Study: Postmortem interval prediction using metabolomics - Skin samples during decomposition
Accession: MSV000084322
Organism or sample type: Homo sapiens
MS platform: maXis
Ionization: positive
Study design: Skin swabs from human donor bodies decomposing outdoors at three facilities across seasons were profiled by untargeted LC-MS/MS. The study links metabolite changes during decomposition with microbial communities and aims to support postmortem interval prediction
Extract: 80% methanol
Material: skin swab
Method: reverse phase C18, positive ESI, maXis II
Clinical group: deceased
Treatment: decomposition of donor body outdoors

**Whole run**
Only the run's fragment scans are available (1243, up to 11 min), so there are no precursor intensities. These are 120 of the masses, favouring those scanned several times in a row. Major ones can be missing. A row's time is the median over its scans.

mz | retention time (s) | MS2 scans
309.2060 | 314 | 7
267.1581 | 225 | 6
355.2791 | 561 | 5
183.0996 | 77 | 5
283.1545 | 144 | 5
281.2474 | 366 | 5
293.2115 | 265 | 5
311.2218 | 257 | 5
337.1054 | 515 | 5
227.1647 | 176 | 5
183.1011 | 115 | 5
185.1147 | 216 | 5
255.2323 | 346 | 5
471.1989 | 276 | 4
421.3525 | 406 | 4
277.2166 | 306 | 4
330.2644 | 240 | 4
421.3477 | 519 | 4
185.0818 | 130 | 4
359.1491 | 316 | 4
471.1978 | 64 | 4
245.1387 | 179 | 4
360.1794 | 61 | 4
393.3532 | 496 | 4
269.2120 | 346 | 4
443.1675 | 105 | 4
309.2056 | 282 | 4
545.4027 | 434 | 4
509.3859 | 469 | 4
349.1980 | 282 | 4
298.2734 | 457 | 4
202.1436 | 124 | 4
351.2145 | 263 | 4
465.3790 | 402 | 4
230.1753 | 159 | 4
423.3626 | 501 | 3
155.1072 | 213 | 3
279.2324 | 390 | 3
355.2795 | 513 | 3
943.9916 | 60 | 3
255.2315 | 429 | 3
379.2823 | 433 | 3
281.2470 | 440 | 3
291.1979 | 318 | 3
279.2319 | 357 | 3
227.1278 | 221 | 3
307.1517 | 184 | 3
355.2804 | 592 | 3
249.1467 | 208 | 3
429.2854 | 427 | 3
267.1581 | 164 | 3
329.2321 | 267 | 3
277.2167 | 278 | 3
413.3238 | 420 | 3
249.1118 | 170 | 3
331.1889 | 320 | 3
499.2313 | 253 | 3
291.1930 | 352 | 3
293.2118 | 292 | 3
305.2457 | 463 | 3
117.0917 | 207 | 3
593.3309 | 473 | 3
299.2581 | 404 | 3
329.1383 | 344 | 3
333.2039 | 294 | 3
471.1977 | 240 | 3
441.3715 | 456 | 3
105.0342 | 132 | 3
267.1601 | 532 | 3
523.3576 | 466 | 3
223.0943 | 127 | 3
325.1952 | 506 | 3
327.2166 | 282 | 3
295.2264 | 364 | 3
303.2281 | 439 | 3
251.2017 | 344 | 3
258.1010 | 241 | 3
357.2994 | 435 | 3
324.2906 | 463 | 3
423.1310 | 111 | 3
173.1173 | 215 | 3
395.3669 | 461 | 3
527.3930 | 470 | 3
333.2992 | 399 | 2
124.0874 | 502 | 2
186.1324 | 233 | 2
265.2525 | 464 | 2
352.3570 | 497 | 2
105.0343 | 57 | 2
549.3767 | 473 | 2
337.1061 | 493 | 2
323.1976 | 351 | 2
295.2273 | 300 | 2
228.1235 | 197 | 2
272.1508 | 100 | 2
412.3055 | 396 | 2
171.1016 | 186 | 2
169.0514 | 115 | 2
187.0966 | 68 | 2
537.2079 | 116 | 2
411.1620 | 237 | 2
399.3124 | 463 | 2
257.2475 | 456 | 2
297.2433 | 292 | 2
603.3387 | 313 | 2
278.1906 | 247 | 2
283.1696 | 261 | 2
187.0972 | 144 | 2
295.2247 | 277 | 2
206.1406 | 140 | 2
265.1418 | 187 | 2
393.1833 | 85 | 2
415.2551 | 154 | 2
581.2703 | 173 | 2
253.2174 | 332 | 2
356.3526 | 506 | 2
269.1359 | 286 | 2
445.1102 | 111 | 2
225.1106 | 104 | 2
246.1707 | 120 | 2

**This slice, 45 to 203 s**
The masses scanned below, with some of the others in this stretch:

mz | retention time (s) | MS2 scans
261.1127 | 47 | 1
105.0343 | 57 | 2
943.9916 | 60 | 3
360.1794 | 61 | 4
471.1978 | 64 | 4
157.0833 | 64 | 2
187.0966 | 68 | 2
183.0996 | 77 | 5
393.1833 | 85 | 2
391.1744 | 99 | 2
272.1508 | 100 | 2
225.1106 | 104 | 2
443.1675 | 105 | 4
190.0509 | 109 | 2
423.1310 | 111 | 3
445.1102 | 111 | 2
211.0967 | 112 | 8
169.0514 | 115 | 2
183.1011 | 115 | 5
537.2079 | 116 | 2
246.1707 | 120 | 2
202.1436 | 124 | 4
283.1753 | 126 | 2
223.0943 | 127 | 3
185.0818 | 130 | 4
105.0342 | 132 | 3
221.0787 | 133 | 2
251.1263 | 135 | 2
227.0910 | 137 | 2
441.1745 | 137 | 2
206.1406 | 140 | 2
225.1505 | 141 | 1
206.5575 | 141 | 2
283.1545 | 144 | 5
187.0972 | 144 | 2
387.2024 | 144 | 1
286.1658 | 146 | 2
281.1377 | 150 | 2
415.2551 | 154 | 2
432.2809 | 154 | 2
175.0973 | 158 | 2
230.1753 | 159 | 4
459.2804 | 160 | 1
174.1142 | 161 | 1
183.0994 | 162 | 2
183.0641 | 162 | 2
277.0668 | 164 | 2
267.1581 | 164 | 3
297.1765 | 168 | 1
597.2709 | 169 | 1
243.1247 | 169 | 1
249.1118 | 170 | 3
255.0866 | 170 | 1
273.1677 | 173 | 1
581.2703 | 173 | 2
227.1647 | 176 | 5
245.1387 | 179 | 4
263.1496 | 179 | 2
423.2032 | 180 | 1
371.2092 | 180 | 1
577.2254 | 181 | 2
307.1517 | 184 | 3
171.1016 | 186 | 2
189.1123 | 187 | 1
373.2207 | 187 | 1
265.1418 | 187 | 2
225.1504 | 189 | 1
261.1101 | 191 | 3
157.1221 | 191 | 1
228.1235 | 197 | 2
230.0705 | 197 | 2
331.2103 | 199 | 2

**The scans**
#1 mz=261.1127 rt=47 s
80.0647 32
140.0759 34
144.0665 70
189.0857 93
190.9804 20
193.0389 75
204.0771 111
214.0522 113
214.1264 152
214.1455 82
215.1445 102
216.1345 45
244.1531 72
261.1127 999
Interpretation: Tentative composition C15H17O4+. A better scan would help confirm this.

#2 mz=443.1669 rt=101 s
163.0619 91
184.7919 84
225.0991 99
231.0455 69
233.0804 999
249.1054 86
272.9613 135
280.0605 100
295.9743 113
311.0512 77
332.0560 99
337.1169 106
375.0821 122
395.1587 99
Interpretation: Composition C22H28NaO8+; not identified further. A better scan would help confirm this. (p = 0.92).
Annotated peaks: 163.0619: C6H11O5+; 225.0991: C8H17O7+; 311.0512: C15H12NaO6+

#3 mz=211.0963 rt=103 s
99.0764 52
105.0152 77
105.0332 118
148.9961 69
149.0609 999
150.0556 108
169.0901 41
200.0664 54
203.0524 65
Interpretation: [M+H]+ of C11H14O4, probably 2-(2-Hydroxyethoxy)ethyl benzoate, O=C(OCCOCCO)c1ccccc1. (p = 0.77). Class: Benzene and substituted derivatives. A better scan would help confirm this.
Annotated peaks: 105.0332: C7H5O+ benzoyl; 149.0609: C9H9O2+ (*CCOC(=O)c1ccccc1)
Ranked candidates for C11H14O4 [M+H]+: 2-(2-Hydroxyethoxy)ethyl benzoate, O=C(OCCOCCO)c1ccccc1, p=0.77; not listed, p=0.23

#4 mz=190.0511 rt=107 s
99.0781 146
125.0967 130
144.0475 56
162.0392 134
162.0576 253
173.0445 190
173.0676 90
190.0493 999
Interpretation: Composition C10H8NO3+; not identified further. A better scan would help confirm this.

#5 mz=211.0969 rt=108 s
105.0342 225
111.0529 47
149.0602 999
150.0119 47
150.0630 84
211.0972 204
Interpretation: [M+H]+ of C11H14O4, probably 2-(2-Hydroxyethoxy)ethyl benzoate, O=C(OCCOCCO)c1ccccc1. (p = 0.74).
Annotated peaks: 105.0342: C7H5O+ benzoyl; 149.0602: C9H9O2+ (*CCOC(=O)c1ccccc1); 211.0972: C11H15O4+ precursor
Ranked candidates for C11H14O4 [M+H]+: 2-(2-Hydroxyethoxy)ethyl benzoate, O=C(OCCOCCO)c1ccccc1, p=0.74; not listed, p=0.26

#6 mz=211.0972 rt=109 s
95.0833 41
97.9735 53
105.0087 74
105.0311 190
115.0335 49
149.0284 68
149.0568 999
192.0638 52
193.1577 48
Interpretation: Composition C11H15O4+; not identified further. A better scan would help confirm this. Some main peaks are unassigned, so the spectrum may be mixed.

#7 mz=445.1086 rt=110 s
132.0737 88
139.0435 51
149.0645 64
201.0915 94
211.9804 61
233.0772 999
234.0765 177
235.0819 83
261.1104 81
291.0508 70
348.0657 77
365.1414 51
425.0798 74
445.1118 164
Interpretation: [M+Na]+ of C20H22O10; a weak lead is Oc1ccc(C2Oc3cc(OC4OCC(O)C(O)C4O)cc(O)c3CC2O)cc1O or something close to it. Another ion of the same compound would help confirm this. (p = 0.54).
Annotated peaks: 201.0915: C13H13O2+; 233.0772: C11H14NaO4+; 445.1118: C20H22NaO10+ precursor

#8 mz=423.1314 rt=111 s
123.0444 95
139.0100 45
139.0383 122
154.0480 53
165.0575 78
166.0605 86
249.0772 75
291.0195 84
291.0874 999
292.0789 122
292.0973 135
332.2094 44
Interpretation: Comes out with scan 7, and together they fit one molecule, C20H22O10, as [M+Na]+ there and [M+H]+ here. That would make the ion C20H23O10+.
Annotated peaks: 123.0444: C7H7O2+; 139.0383: C7H7O3+; 249.0772: C13H13O5+; 291.0874: C15H15O6+

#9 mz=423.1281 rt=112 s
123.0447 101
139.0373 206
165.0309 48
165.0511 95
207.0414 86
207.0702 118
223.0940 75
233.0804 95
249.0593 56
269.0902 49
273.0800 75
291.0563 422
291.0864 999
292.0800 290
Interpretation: Appears at about the same time as scan 7, and together they fit one molecule, C20H22O10, as [M+Na]+ there and [M+H]+ here. [M+H]+ of C20H22O10; a weak lead is Oc1ccc(C2Oc3cc(OC4OCC(O)C(O)C4O)cc(O)c3CC2O)cc1O or something close to it. (p = 0.58).
Annotated peaks: 123.0447: C7H7O2+; 139.0373: C7H7O3+; 233.0804: C13H13O4+; 249.0593: C9H13O8+; 273.0800: C8H17O10+; 291.0864: C15H15O6+
Ranked candidates for C20H22O10 [M+H]+: Oc1ccc(C2Oc3cc(OC4OCC(O)C(O)C4O)cc(O)c3CC2O)cc1O, p=0.21; OCC1OC(Oc2cc(O)c3c(c2)OC(c2ccc(O)c(O)c2)C(O)C3)C(O)C1O, p=0.14; Oc1cc(O)c2c(c1)OC(c1ccc(O)c(O)c1)C(OC1OCC(O)C(O)C1O)C2, p=0.04; not listed, p=0.61

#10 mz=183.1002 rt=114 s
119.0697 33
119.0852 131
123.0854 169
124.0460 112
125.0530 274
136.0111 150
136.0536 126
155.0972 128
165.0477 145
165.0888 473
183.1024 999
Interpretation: Composition C10H15O3+; not identified further. A better scan would help confirm this.

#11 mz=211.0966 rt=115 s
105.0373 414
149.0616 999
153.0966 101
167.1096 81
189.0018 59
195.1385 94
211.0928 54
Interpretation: [M+H]+ of C11H14O4, probably 2-(2-Hydroxyethoxy)ethyl benzoate, O=C(OCCOCCO)c1ccccc1. A better scan would help confirm this. (p = 0.71).
Annotated peaks: 149.0616: C9H9O2+ (*CCOC(=O)c1ccccc1)
Ranked candidates for C11H14O4 [M+H]+: 2-(2-Hydroxyethoxy)ethyl benzoate, O=C(OCCOCCO)c1ccccc1, p=0.71; not listed, p=0.29

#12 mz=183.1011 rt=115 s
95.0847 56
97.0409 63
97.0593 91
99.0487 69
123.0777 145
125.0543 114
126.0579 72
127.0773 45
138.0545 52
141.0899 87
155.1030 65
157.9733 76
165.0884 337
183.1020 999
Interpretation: Tentative composition C10H15O3+.

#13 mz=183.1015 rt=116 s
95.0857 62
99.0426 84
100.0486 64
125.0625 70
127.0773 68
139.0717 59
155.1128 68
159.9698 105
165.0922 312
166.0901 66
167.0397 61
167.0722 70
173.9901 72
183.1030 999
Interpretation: Likely formula C10H14O3 ([M+H]+, ion C10H15O3+).

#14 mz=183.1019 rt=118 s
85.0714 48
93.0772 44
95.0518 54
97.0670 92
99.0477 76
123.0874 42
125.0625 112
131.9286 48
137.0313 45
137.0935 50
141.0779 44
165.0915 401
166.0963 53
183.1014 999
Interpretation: Tentative composition C10H15O3+.

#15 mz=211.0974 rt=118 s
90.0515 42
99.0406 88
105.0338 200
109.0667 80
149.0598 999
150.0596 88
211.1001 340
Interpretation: [M+H]+ of C11H14O4, probably 2-(2-Hydroxyethoxy)ethyl benzoate, O=C(OCCOCCO)c1ccccc1. (p = 0.74).
Annotated peaks: 105.0338: C7H5O+ benzoyl; 149.0598: C9H9O2+ (*CCOC(=O)c1ccccc1)
Ranked candidates for C11H14O4 [M+H]+: 2-(2-Hydroxyethoxy)ethyl benzoate, O=C(OCCOCCO)c1ccccc1, p=0.74; not listed, p=0.26

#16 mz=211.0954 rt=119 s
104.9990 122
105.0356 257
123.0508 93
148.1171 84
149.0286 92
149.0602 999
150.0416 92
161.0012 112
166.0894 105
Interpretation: [M+H]+ of C11H14O4, probably 2-(2-Hydroxyethoxy)ethyl benzoate, O=C(OCCOCCO)c1ccccc1. (p = 0.71). Class: Benzene and substituted derivatives. A better scan would help confirm this.
Annotated peaks: 149.0602: C9H9O2+ (*CCOC(=O)c1ccccc1)
Ranked candidates for C11H14O4 [M+H]+: 2-(2-Hydroxyethoxy)ethyl benzoate, O=C(OCCOCCO)c1ccccc1, p=0.71; not listed, p=0.29

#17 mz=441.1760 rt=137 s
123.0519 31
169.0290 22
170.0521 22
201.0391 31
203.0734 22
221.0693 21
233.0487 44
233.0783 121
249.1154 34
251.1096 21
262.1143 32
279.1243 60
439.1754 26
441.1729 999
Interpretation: Losses from the precursor: C6H10O5 to 279.1243. No confident formula. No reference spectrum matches.

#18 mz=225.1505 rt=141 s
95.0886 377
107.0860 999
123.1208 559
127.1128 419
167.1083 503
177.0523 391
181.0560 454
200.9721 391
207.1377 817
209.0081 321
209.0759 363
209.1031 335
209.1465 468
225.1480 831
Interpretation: Tentative composition C13H21O3+. A better scan would help confirm this.

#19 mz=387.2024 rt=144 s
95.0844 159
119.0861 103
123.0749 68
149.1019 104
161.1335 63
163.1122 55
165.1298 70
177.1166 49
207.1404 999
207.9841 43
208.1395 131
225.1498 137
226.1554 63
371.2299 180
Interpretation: Tentative composition C19H31O8+. Some main peaks are unassigned, so the spectrum may be mixed.

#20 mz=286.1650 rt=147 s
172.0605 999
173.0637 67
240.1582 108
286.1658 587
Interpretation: Likely formula C14H23NO5 ([M+H]+, ion C14H24NO5+). (p = 0.96). Class: Carboxylic acids and derivatives.
Annotated peaks: 172.0605: C7H10NO4+; 240.1582: C13H22NO3+ loss of CH2O2; 286.1658: C14H24NO5+ precursor

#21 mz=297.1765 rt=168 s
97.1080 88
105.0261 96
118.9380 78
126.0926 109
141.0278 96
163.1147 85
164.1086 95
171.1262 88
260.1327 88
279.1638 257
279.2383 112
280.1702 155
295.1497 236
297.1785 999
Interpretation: By mass alone: 141.0278 C5H5N2O3+. No confident formula. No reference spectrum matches.

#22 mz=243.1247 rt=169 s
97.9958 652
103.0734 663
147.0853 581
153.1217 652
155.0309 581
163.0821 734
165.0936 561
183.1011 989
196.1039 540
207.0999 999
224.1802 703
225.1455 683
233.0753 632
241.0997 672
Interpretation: Tentative composition C12H19O5+. A better scan would help confirm this. Some main peaks are unassigned, so the spectrum may be mixed.

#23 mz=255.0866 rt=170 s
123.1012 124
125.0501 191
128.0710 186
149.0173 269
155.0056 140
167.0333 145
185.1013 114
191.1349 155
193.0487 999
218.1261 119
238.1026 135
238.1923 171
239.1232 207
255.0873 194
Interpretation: Composition C12H15O6+; not identified further. A better scan would help confirm this. Some main peaks are unassigned, so the spectrum may be mixed.

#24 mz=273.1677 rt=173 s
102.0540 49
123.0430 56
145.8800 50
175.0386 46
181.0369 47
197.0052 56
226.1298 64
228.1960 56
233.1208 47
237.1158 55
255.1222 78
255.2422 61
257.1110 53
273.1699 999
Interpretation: No confident formula. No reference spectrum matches.

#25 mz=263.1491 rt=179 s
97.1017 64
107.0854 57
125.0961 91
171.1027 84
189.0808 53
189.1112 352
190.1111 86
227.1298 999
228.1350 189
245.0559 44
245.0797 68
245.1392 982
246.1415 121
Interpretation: Likely formula C12H22O6 ([M+H]+, ion C12H23O6+). (p = 0.97). Class: Hydroxy acids and derivatives.
Annotated peaks: 97.1017: C7H13+; 107.0854: C8H11+; 125.0961: C8H13O+; 171.1027: C9H15O3+ loss of C3H8O3; 189.1112: C9H17O4+ loss of C3H6O2; 227.1298: C12H19O4+ loss of 2 H2O; 245.1392: C12H21O5+ loss of H2O

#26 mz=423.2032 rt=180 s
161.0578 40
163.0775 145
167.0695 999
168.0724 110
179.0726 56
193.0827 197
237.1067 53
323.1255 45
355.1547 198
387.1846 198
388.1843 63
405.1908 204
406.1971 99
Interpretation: [M+H]+ of C22H30O8; best candidate, uncertain: 5,5'-Dimethoxysecoisolariciresinol, COc1cc(CC(CO)C(CO)Cc2cc(OC)c(O)c(OC)c2)cc(OC)c1O. (p = 0.56). Class: Dibenzylbutane lignans.
Annotated peaks: 167.0695: C9H11O3+; 323.1255: C20H19O4+; 355.1547: C21H23O5+; 387.1846: C22H27O6+ loss of 2 H2O; 405.1908: C22H29O7+ loss of H2O
Ranked candidates for C22H30O8 [M+H]+: 5,5'-Dimethoxysecoisolariciresinol, COc1cc(CC(CO)C(CO)Cc2cc(OC)c(O)c(OC)c2)cc(OC)c1O, p=0.56; not listed, p=0.44

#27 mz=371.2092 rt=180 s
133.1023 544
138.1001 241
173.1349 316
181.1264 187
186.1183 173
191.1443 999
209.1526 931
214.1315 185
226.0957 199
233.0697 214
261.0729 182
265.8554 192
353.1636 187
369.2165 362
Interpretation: Tentative composition C19H31O7+. A better scan would help confirm this. Some main peaks are unassigned, so the spectrum may be mixed.

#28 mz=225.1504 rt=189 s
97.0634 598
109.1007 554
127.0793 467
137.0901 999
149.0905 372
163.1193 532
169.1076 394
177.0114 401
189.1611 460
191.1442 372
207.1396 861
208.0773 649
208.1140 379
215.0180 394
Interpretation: Tentative composition C13H21O3+. A better scan would help confirm this.

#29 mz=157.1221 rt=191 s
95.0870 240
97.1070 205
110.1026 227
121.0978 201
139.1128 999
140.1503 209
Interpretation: Likely formula C9H16O2 ([M+H]+, ion C9H17O2+). (p = 0.95).
Annotated peaks: 95.0870: C7H11+ loss of C2H6O2; 139.1128: C9H15O+ loss of H2O
Ranked candidates for C9H16O2 [M+H]+: Delta-nonalactone, CCCCC1CCCC(=O)O1, p=0.34; -Nonanolactone, CCCCCC1CCC(=O)O1, p=0.11; 3-Methyl-4-octanolide, CCCCC1OC(=O)CC1C, p=0.07; not listed, p=0.48

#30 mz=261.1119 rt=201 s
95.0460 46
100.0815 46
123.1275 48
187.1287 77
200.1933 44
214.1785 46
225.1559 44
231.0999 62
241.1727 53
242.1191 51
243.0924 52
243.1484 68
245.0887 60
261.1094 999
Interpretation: Tentative composition C13H18NaO4+. Another ion of the same compound would help confirm this.

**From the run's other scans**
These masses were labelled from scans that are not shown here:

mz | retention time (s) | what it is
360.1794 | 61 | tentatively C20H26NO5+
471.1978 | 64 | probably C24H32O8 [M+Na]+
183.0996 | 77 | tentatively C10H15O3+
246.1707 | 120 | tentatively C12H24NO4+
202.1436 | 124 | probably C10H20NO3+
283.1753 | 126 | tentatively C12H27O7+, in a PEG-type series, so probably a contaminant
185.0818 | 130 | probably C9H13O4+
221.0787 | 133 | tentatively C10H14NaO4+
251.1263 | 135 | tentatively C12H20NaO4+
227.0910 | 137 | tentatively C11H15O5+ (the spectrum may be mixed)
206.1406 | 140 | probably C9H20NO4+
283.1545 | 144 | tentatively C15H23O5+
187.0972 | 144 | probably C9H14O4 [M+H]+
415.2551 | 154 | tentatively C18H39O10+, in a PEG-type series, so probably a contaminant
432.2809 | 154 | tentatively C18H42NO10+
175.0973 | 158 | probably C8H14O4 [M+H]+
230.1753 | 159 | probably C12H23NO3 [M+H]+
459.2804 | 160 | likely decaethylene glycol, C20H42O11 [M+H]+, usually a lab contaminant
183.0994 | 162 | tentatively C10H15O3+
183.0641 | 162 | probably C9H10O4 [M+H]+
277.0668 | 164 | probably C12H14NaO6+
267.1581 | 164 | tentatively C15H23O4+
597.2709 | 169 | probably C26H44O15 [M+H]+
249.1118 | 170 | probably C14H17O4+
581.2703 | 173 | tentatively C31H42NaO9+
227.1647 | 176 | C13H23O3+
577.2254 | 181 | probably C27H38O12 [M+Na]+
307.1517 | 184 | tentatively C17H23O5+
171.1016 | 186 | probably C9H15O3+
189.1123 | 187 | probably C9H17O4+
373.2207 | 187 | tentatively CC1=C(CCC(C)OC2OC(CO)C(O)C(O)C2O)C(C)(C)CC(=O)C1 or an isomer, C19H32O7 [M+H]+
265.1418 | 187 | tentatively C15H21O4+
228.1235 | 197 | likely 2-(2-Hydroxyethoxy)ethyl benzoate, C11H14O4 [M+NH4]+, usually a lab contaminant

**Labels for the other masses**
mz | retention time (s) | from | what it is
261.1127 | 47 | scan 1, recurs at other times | tentatively C15H17O4+ (perhaps background, or a peak's tail)
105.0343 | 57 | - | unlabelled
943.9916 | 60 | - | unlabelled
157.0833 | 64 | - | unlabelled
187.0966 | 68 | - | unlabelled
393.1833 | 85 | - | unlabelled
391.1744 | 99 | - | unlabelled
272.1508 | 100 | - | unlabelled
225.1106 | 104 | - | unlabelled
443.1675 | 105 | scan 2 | probably C22H28NaO8+
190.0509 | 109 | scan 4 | probably C10H8NO3+
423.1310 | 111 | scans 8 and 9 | tentatively Oc1ccc(C2Oc3cc(OC4OCC(O)C(O)C4O)cc(O)c3CC2O)cc1O or an isomer, C20H22O10 [M+H]+
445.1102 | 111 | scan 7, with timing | probably [M+Na]+ of the molecule that gives 423.1310 (C20H22O10)
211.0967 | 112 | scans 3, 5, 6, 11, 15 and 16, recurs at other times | likely 2-(2-Hydroxyethoxy)ethyl benzoate, C11H14O4 [M+H]+, usually a lab contaminant (perhaps background, or a peak's tail)
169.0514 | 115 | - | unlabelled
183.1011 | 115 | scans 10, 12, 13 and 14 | probably C10H14O3 [M+H]+
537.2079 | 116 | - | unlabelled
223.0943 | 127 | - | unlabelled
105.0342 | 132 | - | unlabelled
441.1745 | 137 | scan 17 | unlabelled
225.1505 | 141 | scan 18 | tentatively C13H21O3+
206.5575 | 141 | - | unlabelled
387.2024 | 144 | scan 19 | tentatively C19H31O8+ (the spectrum may be mixed)
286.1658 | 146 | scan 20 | probably C14H23NO5 [M+H]+
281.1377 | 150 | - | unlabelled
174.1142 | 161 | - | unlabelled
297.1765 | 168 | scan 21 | unlabelled
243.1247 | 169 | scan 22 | tentatively C12H19O5+ (the spectrum may be mixed)
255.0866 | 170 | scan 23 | probably C12H15O6+ (the spectrum may be mixed)
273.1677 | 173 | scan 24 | unlabelled
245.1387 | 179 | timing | probably [M+H-H2O]+ of the molecule that gives 263.1496 (C12H22O6)
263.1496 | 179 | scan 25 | probably C12H22O6 [M+H]+
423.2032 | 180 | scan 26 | tentatively 5,5'-Dimethoxysecoisolariciresinol, C22H30O8 [M+H]+
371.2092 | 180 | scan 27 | tentatively C19H31O7+ (the spectrum may be mixed)
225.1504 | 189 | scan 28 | tentatively C13H21O3+
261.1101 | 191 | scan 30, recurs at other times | tentatively C13H18NaO4+ (perhaps background, or a peak's tail)
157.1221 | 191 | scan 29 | probably C9H16O2 [M+H]+
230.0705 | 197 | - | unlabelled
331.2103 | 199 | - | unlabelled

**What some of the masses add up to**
- At 111 s, 2 masses probably come from one molecule, tentatively Oc1ccc(C2Oc3cc(OC4OCC(O)C(O)C4O)cc(O)c3CC2O)cc1O or an isomer (C20H22O10): 423.1310 [M+H]+ and 445.1102 [M+Na]+.
- At 179 s, 2 masses probably come from one molecule, C12H22O6: 263.1496 [M+H]+ and 245.1387 [M+H-H2O]+.